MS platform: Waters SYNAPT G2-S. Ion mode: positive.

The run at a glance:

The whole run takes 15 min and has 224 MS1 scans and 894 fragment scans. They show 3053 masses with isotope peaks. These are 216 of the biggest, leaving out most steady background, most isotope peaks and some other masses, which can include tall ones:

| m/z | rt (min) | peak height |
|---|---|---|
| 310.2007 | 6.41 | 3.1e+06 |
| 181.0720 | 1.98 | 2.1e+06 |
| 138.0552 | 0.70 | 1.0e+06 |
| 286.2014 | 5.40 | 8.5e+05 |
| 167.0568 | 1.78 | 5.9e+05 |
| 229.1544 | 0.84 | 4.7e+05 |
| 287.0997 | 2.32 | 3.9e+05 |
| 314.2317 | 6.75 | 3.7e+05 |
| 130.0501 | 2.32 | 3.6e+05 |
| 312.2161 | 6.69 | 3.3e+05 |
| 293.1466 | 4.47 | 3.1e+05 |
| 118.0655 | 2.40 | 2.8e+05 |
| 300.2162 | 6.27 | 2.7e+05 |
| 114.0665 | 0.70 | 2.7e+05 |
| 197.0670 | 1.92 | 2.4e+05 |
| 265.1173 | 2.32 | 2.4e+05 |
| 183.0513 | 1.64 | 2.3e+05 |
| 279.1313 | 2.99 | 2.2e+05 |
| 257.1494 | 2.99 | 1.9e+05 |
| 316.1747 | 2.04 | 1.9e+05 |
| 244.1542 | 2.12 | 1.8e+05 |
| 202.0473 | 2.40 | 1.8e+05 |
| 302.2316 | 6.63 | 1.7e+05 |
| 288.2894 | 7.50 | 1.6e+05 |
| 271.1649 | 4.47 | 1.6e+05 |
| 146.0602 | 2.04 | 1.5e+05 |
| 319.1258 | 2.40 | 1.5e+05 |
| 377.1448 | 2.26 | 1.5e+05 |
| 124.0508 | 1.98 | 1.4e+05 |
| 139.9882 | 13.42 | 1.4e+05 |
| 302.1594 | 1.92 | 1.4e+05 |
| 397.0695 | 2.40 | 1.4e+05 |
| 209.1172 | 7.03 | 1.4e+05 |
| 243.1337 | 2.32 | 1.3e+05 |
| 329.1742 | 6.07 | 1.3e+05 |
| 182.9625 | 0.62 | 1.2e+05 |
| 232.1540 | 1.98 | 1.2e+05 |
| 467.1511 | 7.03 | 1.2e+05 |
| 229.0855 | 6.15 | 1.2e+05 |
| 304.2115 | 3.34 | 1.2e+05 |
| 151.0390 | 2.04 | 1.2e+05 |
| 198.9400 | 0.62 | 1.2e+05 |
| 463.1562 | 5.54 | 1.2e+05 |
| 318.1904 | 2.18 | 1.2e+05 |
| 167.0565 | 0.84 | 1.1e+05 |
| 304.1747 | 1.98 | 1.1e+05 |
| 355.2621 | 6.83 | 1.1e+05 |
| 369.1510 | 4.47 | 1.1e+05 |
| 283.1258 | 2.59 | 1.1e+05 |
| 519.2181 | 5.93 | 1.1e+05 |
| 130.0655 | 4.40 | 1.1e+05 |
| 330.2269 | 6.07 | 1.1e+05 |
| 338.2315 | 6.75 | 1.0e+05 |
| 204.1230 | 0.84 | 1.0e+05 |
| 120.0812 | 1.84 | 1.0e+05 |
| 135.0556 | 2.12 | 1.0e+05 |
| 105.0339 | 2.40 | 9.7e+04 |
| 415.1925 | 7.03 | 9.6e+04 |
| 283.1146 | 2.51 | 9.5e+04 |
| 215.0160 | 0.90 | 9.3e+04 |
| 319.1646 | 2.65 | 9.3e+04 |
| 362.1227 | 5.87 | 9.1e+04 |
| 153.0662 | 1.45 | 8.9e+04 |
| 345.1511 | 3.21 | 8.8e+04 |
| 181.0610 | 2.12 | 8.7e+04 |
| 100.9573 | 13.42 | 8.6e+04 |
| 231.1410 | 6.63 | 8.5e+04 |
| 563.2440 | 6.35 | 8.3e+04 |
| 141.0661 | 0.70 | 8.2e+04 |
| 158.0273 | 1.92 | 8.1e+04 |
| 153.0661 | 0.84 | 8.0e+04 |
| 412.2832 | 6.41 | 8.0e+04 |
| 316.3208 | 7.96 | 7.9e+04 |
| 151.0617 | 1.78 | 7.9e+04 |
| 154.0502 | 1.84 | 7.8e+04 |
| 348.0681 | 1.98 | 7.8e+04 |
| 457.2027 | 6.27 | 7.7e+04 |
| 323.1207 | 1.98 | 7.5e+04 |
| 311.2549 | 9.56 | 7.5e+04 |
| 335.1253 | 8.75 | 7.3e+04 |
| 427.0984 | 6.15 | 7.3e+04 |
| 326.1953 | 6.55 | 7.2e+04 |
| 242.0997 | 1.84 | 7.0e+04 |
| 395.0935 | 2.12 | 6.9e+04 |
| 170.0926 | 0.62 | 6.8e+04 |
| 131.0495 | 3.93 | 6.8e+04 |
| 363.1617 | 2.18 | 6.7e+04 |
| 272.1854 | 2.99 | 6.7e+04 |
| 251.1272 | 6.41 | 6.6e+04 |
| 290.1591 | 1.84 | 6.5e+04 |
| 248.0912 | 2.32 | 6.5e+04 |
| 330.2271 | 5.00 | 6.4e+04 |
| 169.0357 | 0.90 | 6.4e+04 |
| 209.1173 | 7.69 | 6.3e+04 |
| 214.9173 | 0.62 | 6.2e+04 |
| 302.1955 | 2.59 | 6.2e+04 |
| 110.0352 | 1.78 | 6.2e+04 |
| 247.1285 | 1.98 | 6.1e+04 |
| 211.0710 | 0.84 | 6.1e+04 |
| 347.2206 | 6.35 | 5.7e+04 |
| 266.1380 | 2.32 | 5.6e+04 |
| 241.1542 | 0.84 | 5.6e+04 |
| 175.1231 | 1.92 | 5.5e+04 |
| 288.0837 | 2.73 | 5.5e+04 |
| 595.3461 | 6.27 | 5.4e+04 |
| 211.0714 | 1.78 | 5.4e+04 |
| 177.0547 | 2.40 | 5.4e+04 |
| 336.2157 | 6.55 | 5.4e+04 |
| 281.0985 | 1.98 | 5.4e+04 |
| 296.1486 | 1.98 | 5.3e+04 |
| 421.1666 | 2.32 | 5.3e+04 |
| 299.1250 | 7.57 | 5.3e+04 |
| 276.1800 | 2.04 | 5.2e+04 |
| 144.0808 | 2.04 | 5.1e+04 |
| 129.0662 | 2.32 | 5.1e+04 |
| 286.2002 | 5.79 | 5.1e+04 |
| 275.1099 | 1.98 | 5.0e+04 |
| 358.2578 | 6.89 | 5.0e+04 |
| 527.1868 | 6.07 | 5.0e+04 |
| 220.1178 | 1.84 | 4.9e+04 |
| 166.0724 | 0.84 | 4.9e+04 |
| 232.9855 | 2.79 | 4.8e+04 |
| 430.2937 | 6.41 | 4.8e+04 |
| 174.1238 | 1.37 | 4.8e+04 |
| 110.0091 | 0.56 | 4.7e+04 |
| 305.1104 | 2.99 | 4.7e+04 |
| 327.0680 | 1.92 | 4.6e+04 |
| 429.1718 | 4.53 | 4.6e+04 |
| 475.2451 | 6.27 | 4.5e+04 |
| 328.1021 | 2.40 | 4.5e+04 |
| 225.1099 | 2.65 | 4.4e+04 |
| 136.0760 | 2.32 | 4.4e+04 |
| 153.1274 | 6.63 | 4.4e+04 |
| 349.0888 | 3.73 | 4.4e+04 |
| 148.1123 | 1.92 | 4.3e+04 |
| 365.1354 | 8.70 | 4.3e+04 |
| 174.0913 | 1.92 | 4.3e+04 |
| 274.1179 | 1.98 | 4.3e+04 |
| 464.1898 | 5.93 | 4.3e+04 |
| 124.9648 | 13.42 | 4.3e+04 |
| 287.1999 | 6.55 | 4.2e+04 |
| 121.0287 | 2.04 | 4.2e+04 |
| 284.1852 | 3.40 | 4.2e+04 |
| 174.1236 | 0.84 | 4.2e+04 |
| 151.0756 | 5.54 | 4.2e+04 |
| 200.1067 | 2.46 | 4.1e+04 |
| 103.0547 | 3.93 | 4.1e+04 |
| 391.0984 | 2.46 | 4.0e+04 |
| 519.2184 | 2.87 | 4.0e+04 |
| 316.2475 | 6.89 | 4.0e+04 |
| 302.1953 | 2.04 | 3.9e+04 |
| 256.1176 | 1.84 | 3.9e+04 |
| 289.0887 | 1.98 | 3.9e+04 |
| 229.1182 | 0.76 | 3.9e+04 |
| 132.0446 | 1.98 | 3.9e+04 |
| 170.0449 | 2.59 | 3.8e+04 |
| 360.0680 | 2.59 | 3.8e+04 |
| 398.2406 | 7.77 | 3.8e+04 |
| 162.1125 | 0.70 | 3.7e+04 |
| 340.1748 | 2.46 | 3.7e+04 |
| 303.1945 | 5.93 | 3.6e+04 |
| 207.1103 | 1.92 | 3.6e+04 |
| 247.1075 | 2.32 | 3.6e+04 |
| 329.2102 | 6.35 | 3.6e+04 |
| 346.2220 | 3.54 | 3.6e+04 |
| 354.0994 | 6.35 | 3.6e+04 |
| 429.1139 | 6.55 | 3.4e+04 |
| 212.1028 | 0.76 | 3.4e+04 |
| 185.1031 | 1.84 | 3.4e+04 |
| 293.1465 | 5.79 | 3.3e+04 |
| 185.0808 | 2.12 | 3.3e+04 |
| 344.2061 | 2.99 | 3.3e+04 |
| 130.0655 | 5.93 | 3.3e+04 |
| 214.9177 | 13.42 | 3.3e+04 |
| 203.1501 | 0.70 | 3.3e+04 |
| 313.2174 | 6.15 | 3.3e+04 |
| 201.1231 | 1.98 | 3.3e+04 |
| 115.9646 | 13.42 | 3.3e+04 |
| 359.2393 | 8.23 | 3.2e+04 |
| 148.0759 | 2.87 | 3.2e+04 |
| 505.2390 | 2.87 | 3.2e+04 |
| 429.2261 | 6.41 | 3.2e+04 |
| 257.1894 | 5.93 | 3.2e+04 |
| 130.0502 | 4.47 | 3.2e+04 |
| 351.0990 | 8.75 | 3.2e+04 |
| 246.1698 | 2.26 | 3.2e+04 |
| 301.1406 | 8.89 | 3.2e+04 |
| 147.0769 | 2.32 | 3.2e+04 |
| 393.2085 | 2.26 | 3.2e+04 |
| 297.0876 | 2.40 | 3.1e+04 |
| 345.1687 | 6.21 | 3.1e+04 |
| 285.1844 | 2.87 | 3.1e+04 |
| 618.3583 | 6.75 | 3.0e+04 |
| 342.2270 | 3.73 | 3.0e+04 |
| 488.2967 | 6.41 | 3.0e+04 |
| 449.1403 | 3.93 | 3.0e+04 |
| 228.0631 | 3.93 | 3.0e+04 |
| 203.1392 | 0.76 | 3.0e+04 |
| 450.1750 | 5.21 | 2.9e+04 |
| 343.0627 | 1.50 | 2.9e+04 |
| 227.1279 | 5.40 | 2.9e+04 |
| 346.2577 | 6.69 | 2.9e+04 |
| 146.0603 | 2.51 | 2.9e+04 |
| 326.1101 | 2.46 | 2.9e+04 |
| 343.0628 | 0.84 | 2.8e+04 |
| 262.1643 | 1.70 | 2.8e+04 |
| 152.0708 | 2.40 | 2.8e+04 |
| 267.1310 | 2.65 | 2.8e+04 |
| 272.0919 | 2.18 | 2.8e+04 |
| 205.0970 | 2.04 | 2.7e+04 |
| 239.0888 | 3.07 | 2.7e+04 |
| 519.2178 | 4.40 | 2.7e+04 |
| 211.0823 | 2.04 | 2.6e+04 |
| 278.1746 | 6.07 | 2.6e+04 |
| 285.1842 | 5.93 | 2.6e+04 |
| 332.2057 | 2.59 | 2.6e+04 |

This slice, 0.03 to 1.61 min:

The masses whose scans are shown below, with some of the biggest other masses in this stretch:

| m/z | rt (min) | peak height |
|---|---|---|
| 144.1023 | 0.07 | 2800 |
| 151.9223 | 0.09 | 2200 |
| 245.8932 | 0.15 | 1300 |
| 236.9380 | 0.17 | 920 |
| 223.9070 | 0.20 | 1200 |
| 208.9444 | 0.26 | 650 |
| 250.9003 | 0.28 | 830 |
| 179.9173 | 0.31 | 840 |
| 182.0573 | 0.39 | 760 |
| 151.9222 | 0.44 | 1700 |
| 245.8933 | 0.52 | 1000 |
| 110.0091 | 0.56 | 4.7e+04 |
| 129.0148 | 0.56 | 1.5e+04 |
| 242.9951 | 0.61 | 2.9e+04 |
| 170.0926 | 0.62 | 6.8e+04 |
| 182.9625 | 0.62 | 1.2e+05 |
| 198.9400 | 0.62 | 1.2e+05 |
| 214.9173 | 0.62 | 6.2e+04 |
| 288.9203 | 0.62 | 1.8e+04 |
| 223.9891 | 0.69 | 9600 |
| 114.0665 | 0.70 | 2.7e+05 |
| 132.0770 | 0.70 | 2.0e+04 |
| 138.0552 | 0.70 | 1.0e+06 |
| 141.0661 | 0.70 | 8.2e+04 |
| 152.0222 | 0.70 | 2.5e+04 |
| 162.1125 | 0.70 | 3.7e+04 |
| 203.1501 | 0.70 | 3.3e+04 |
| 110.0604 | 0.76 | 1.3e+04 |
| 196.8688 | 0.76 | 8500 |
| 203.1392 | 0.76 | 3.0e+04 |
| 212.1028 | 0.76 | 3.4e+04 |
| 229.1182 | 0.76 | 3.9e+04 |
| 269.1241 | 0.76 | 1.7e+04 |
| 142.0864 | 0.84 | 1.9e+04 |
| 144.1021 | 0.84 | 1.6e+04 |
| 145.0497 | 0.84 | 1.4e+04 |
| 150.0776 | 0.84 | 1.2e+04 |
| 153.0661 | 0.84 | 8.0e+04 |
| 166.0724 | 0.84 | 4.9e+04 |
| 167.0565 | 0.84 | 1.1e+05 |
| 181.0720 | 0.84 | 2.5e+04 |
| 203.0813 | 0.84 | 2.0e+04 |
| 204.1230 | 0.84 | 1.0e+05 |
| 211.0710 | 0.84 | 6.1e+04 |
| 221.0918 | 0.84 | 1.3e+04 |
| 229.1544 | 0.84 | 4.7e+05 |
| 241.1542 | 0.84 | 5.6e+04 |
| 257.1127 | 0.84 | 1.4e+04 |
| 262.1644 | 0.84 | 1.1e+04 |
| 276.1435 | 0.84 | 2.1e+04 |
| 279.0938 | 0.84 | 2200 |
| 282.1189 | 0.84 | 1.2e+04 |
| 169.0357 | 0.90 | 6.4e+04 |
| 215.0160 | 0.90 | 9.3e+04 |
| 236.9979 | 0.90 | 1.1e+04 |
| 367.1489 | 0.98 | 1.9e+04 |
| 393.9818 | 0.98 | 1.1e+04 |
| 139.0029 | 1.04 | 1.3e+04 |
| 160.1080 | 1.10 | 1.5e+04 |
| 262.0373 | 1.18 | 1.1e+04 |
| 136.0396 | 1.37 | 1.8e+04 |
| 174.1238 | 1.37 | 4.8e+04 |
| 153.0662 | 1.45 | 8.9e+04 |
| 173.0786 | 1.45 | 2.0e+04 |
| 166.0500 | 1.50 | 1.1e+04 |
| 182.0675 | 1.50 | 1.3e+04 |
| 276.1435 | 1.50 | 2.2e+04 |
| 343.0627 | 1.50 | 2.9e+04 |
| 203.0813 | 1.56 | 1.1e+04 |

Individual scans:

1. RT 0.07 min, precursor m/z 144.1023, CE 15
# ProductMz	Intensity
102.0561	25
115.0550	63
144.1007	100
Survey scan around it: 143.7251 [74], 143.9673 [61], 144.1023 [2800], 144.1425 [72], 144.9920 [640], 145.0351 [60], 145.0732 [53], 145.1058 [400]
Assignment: Best ion formula, uncertain: C7H14NO2+. A better scan would help confirm this.

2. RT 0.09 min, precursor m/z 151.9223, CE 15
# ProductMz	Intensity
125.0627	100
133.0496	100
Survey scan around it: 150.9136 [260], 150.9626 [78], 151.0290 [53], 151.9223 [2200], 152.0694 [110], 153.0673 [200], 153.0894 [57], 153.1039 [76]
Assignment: Likely inorganic or metal-containing ion. A better scan would help confirm this.

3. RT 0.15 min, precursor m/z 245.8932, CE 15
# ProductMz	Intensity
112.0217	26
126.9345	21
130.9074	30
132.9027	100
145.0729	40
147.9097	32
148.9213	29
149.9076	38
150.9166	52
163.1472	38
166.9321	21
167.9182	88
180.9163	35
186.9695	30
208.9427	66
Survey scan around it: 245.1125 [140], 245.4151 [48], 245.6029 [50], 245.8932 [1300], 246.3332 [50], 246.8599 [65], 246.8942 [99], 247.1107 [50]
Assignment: Likely inorganic or metal-containing ion. A better scan would help confirm this.

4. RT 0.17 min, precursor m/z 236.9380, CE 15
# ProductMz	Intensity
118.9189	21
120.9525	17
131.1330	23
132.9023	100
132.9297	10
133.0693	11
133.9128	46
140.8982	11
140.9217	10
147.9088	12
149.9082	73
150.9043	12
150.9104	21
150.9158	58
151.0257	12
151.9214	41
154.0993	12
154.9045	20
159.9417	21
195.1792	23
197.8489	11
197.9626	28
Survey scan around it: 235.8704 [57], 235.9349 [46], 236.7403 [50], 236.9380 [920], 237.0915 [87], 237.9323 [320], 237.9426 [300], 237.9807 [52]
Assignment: Likely inorganic or metal-containing ion. A better scan would help confirm this.

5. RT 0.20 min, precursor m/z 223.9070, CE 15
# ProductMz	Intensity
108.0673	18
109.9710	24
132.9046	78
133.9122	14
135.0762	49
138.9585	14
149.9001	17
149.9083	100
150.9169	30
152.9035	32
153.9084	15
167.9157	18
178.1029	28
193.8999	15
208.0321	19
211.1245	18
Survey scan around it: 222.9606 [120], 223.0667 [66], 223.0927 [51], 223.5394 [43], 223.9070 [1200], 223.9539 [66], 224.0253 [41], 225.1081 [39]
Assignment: Likely inorganic or metal-containing ion. A better scan would help confirm this.

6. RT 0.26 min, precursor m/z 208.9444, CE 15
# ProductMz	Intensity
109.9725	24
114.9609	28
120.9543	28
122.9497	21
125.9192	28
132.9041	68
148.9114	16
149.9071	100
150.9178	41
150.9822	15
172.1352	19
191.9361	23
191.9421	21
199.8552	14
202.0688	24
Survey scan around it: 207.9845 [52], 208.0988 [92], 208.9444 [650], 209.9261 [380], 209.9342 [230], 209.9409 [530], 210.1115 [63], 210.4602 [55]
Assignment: Likely inorganic or metal-containing ion. A better scan would help confirm this.

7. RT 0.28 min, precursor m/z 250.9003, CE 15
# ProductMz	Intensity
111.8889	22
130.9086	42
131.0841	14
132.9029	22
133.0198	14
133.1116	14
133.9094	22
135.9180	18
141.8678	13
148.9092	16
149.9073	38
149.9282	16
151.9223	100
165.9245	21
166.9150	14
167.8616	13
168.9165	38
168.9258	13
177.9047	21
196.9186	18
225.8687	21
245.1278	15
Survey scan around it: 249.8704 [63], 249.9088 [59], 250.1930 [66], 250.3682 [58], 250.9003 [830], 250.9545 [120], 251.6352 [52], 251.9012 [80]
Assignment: Likely inorganic or metal-containing ion. A better scan would help confirm this.

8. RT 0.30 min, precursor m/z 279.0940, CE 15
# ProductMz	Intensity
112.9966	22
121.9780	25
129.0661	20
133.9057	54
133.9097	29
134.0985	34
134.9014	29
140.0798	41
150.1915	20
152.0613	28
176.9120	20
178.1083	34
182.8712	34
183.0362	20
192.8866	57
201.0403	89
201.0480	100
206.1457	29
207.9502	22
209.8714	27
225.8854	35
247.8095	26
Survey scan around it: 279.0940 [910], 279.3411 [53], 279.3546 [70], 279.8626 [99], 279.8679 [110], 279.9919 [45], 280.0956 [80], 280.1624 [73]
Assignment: Composition C18H16OP+; not identified further. A better scan would help confirm this. Some main peaks are unassigned, so the spectrum may be mixed.

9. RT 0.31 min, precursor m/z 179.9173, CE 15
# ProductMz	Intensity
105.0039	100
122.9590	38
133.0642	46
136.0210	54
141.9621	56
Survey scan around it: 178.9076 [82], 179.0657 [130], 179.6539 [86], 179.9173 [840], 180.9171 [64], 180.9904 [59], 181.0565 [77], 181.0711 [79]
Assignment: Best ion formula, uncertain: C3BrN3Na+. Some main peaks are unassigned, so the spectrum may be mixed.

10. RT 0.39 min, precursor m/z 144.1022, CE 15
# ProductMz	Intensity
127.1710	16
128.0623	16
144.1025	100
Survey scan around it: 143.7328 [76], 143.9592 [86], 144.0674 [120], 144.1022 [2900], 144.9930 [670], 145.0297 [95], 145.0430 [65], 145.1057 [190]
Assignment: Composition C7H14NO2+; not identified further. A better scan would help confirm this.

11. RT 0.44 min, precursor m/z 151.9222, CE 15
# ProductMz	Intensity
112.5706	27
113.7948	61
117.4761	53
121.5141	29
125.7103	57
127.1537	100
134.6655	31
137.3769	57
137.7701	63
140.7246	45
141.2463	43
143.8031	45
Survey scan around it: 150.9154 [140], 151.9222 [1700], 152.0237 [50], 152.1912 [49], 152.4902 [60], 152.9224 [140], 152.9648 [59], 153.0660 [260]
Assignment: Likely inorganic or metal-containing ion. A better scan would help confirm this.

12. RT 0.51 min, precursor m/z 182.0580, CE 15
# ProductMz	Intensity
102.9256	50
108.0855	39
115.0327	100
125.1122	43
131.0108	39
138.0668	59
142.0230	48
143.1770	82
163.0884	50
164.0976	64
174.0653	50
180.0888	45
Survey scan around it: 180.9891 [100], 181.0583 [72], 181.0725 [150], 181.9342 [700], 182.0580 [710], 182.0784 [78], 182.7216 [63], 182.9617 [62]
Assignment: Best ion formula, uncertain: C7H13KNO2+. Another ion of the same compound would help confirm this. Some main peaks are unassigned, so the spectrum may be mixed. The spectrum may be mixed.

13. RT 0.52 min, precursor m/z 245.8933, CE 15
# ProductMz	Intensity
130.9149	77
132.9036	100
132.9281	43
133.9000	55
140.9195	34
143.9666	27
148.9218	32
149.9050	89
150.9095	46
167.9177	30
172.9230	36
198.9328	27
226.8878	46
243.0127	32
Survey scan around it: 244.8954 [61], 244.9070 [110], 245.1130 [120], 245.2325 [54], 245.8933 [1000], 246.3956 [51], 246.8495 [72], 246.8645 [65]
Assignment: Likely inorganic or metal-containing ion. A better scan would help confirm this.

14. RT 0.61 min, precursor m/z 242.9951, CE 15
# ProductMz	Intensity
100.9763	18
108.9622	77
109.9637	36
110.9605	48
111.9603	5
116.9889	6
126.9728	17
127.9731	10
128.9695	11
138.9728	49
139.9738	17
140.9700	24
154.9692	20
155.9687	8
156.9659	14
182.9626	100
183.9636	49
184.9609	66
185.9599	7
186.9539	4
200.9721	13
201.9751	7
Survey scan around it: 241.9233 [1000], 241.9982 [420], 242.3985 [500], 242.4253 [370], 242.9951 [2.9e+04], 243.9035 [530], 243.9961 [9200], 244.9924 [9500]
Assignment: Likely inorganic or metal-containing ion.

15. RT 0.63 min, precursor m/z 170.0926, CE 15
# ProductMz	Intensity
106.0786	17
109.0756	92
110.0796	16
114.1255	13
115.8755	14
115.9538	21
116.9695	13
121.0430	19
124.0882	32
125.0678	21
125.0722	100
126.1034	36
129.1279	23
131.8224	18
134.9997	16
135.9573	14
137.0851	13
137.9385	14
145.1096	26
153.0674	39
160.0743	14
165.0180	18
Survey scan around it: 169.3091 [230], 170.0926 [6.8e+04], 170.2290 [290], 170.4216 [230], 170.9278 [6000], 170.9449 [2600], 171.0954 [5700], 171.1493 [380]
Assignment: Best ion formula, uncertain: C7H12N3O2+. Some main peaks are unassigned, so the spectrum may be mixed.

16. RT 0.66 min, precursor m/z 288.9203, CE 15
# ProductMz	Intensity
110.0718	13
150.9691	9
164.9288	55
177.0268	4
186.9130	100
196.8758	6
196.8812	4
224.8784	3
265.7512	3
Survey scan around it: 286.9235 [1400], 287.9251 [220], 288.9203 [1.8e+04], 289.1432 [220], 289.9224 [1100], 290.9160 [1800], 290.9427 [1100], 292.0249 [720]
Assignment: Likely inorganic or metal-containing ion.

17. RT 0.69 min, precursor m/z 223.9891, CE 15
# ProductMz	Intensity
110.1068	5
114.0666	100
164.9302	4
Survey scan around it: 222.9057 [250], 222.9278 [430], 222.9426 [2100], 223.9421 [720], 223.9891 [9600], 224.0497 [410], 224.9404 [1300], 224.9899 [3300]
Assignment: Likely inorganic or metal-containing ion. A better scan would help confirm this.

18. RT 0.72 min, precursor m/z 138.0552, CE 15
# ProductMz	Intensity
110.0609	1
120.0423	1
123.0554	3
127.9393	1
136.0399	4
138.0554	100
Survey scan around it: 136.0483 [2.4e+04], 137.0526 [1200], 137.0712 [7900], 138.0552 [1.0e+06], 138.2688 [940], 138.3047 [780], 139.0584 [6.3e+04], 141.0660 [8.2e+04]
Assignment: Composition C7H8NO2+; not identified further. A better scan would help confirm this.

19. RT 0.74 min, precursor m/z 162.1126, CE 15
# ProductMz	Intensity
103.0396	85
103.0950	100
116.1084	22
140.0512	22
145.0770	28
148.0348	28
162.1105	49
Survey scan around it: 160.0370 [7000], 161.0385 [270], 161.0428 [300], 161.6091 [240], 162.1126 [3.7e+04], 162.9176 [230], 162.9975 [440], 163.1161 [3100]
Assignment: Best ion formula, uncertain: C7H16NO3+. Some main peaks are unassigned, so the spectrum may be mixed.

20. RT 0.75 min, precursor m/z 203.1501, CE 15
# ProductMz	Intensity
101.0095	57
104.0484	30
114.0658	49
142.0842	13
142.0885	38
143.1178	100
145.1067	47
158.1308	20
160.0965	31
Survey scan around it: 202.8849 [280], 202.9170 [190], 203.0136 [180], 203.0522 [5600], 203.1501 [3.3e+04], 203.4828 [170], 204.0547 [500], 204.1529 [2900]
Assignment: Ranked ion formulas (unconfirmed): C8H19N4O2+ 0.52. Top candidate: [M+H]+ of C8H18N4O2. If C8H19N4O2+: fragment formulas: 143.1178 C7H15N2O+, 114.0658 C4H8N3O+, 104.0484 C7H6N+. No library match.

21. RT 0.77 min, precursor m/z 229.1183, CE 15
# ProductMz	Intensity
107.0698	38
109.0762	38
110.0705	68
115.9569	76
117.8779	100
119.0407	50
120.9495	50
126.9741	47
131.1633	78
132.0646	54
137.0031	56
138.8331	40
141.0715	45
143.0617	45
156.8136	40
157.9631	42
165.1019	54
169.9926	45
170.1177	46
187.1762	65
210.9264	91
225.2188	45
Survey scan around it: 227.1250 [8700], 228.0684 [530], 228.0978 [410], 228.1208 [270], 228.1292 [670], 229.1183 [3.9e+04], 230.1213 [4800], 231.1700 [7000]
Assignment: Best ion formula, uncertain: C10H17N2O4+. A better scan would help confirm this. Some main peaks are unassigned, so the spectrum may be mixed.

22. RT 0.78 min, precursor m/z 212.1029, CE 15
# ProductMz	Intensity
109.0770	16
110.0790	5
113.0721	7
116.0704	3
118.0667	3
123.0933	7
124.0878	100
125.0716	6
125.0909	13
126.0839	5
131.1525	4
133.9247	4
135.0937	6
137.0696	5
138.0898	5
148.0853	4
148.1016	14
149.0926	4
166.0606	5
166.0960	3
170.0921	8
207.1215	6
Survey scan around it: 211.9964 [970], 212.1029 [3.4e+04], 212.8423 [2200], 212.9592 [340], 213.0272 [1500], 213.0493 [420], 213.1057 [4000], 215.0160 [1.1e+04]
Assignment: Ion C9H14N3O3+, likely [M+H]+ of C9H13N3O3; structure open. Likely class: Carboxylic acids and derivatives. A better scan would help confirm this.
Assigned peaks:
109.0770: C6H9N2+ (loss of C3H5NO3)
113.0721: C5H9N2O+ (loss of C4H5NO2)
124.0878: C6H10N3+ (loss of C3H4O3)
125.0716: C6H9N2O+ (loss of C3H5NO2)
137.0696: C7H9N2O+ (loss of C2H5NO2)
166.0606: C7H8N3O2+ (loss of C2H6O)
170.0921: C7H12N3O2+ (loss of C2H2O)

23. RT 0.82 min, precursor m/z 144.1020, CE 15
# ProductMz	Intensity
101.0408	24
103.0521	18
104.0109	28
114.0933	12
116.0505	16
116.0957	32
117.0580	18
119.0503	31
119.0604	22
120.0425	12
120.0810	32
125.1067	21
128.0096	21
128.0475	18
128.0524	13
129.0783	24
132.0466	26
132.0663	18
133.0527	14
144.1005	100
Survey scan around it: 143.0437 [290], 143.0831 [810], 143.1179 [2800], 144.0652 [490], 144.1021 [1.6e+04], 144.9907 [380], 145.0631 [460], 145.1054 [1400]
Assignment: Composition C7H14NO2+; not identified further. A better scan would help confirm this. Some main peaks are unassigned, so the spectrum may be mixed.

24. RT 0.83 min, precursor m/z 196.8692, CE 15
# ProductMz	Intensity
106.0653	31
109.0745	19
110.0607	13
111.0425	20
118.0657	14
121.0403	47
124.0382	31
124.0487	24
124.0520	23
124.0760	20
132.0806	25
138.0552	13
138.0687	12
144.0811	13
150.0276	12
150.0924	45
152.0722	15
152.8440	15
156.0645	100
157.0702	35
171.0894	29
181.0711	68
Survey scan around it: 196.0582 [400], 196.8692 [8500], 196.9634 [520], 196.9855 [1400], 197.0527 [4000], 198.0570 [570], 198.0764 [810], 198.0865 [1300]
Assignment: No confident formula. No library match. The spectrum may be mixed.

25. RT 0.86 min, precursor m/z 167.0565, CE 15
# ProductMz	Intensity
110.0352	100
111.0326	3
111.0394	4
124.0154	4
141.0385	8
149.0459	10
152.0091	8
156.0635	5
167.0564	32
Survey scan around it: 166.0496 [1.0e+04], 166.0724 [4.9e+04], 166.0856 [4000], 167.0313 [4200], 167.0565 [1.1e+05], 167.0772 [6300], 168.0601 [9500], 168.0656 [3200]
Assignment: Tentatively 1-Methylxanthine, Cn1c(=O)[nH]c2nc[nH]c2c1=O (C6H6N4O2, [M+H]+). Likely class: Imidazopyrimidines.
Assigned peaks:
110.0352: C4H4N3O+ (loss of C2H3NO)
149.0459: C6H5N4O+ (loss of H2O)
167.0564: precursor
Chance of each structure for C6H6N4O2 [M+H]+:
1-Methylxanthine, Cn1c(=O)[nH]c2nc[nH]c2c1=O, p=0.64
3-imino-5-methylpyrrolo[3,4-c]pyrazole-4,6-diol, Cn1c(O)c2c(c1O)C(=N)N=N2, p=0.05
none of these, p=0.31

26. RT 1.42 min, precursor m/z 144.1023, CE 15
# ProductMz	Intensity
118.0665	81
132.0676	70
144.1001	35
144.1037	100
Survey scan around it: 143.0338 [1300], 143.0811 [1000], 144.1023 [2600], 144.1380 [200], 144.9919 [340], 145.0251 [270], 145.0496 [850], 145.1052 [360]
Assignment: Best ion formula, uncertain: C7H14NO2+. A better scan would help confirm this.

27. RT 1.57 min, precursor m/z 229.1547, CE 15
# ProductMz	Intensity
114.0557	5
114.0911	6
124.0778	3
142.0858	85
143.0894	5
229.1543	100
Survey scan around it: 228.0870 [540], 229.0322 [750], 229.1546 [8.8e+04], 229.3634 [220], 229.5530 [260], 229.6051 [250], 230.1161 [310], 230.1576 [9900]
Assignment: Tentatively Tmap, CC(C(=O)N1CCCC1C(=O)[O-])[N+](C)(C)C (C11H20N2O3, [M+H]+). A better scan would help confirm this.
Assigned peaks:
114.0557: C5H8NO2+ (loss of C6H13NO)
114.0911: C6H12NO+ (loss of C5H9NO2)
142.0858: C7H12NO2+ (loss of C4H9NO)
229.1543: precursor
Chance of each structure for C11H20N2O3 [M+H]+:
Tmap, CC(C(=O)N1CCCC1C(=O)[O-])[N+](C)(C)C, p=0.67
none of these, p=0.33

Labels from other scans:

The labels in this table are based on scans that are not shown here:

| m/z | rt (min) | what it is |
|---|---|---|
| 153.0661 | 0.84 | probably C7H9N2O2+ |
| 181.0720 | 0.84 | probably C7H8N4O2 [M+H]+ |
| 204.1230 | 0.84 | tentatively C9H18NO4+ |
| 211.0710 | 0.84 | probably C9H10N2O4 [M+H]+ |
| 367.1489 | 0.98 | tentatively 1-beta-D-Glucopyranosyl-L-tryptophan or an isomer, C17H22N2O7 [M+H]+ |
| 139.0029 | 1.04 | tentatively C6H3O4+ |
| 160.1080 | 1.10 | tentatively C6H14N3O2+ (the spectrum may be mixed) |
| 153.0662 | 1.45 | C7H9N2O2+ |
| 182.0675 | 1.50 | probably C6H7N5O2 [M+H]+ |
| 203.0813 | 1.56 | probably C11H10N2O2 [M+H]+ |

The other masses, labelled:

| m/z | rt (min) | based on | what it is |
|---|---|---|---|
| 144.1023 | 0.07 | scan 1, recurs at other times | tentatively C7H14NO2+ (perhaps background, or a peak's tail) |
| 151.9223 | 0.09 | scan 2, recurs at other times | probably an inorganic or metal-containing ion (perhaps background, or a peak's tail) |
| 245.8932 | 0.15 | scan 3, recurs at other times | probably an inorganic or metal-containing ion (perhaps background, or a peak's tail) |
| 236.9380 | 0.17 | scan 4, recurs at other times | probably an inorganic or metal-containing ion (perhaps background, or a peak's tail) |
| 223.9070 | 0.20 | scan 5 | probably an inorganic or metal-containing ion |
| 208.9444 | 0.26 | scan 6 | probably an inorganic or metal-containing ion |
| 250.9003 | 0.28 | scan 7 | probably an inorganic or metal-containing ion |
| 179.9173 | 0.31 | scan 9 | tentatively C3BrN3Na+ (the spectrum may be mixed) |
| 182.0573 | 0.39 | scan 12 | tentatively C7H13KNO2+ (the spectrum may be mixed) |
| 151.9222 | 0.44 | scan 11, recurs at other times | probably an inorganic or metal-containing ion (perhaps background, or a peak's tail) |
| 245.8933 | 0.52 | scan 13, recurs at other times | probably an inorganic or metal-containing ion (perhaps background, or a peak's tail) |
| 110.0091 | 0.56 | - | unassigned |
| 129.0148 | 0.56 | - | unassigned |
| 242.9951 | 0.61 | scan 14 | probably an inorganic or metal-containing ion |
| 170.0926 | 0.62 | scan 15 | tentatively C7H12N3O2+ (the spectrum may be mixed) |
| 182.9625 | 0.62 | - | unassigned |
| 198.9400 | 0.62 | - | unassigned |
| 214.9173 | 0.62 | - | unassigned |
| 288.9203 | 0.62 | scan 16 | probably an inorganic or metal-containing ion |
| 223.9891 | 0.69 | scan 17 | probably an inorganic or metal-containing ion |
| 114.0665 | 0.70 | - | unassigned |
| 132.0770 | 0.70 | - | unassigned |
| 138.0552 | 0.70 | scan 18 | probably C7H8NO2+ |
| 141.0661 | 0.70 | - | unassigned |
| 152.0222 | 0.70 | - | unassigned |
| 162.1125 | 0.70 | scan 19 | tentatively C7H16NO3+ (the spectrum may be mixed) |
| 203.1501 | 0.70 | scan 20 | unassigned |
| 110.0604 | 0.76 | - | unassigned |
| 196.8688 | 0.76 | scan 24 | unassigned |
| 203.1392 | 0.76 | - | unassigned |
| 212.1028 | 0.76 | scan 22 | probably C9H13N3O3 [M+H]+ |
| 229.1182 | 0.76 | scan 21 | tentatively C10H17N2O4+ (the spectrum may be mixed) |
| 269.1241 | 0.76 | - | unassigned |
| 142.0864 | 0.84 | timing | probably an in-source fragment of the molecule that gives 229.1544 (tentatively Tmap) |
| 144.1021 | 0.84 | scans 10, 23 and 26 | probably C7H14NO2+ |
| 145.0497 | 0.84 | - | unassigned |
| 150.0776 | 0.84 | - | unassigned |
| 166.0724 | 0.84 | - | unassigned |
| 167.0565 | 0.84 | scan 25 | tentatively 1-Methylxanthine, C6H6N4O2 [M+H]+ |
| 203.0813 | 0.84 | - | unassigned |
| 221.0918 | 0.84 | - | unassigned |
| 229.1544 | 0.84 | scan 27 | tentatively Tmap, C11H20N2O3 [M+H]+ |
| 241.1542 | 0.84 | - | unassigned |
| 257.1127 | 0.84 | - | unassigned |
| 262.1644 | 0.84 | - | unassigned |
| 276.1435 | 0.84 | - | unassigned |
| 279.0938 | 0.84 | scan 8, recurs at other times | probably C18H16OP+ (the spectrum may be mixed) (perhaps background, or a peak's tail) |
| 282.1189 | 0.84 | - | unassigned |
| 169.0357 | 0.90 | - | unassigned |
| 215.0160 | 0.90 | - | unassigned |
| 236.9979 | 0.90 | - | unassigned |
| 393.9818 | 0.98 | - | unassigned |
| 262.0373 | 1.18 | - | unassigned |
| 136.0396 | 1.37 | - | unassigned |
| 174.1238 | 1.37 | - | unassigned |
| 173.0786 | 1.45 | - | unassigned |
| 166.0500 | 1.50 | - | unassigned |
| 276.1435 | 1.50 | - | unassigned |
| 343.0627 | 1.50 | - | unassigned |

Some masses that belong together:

- At 0.84 min, 2 masses probably come from one molecule, tentatively Tmap (C11H20N2O3): 229.1544 [M+H]+ and 142.0864 fragment.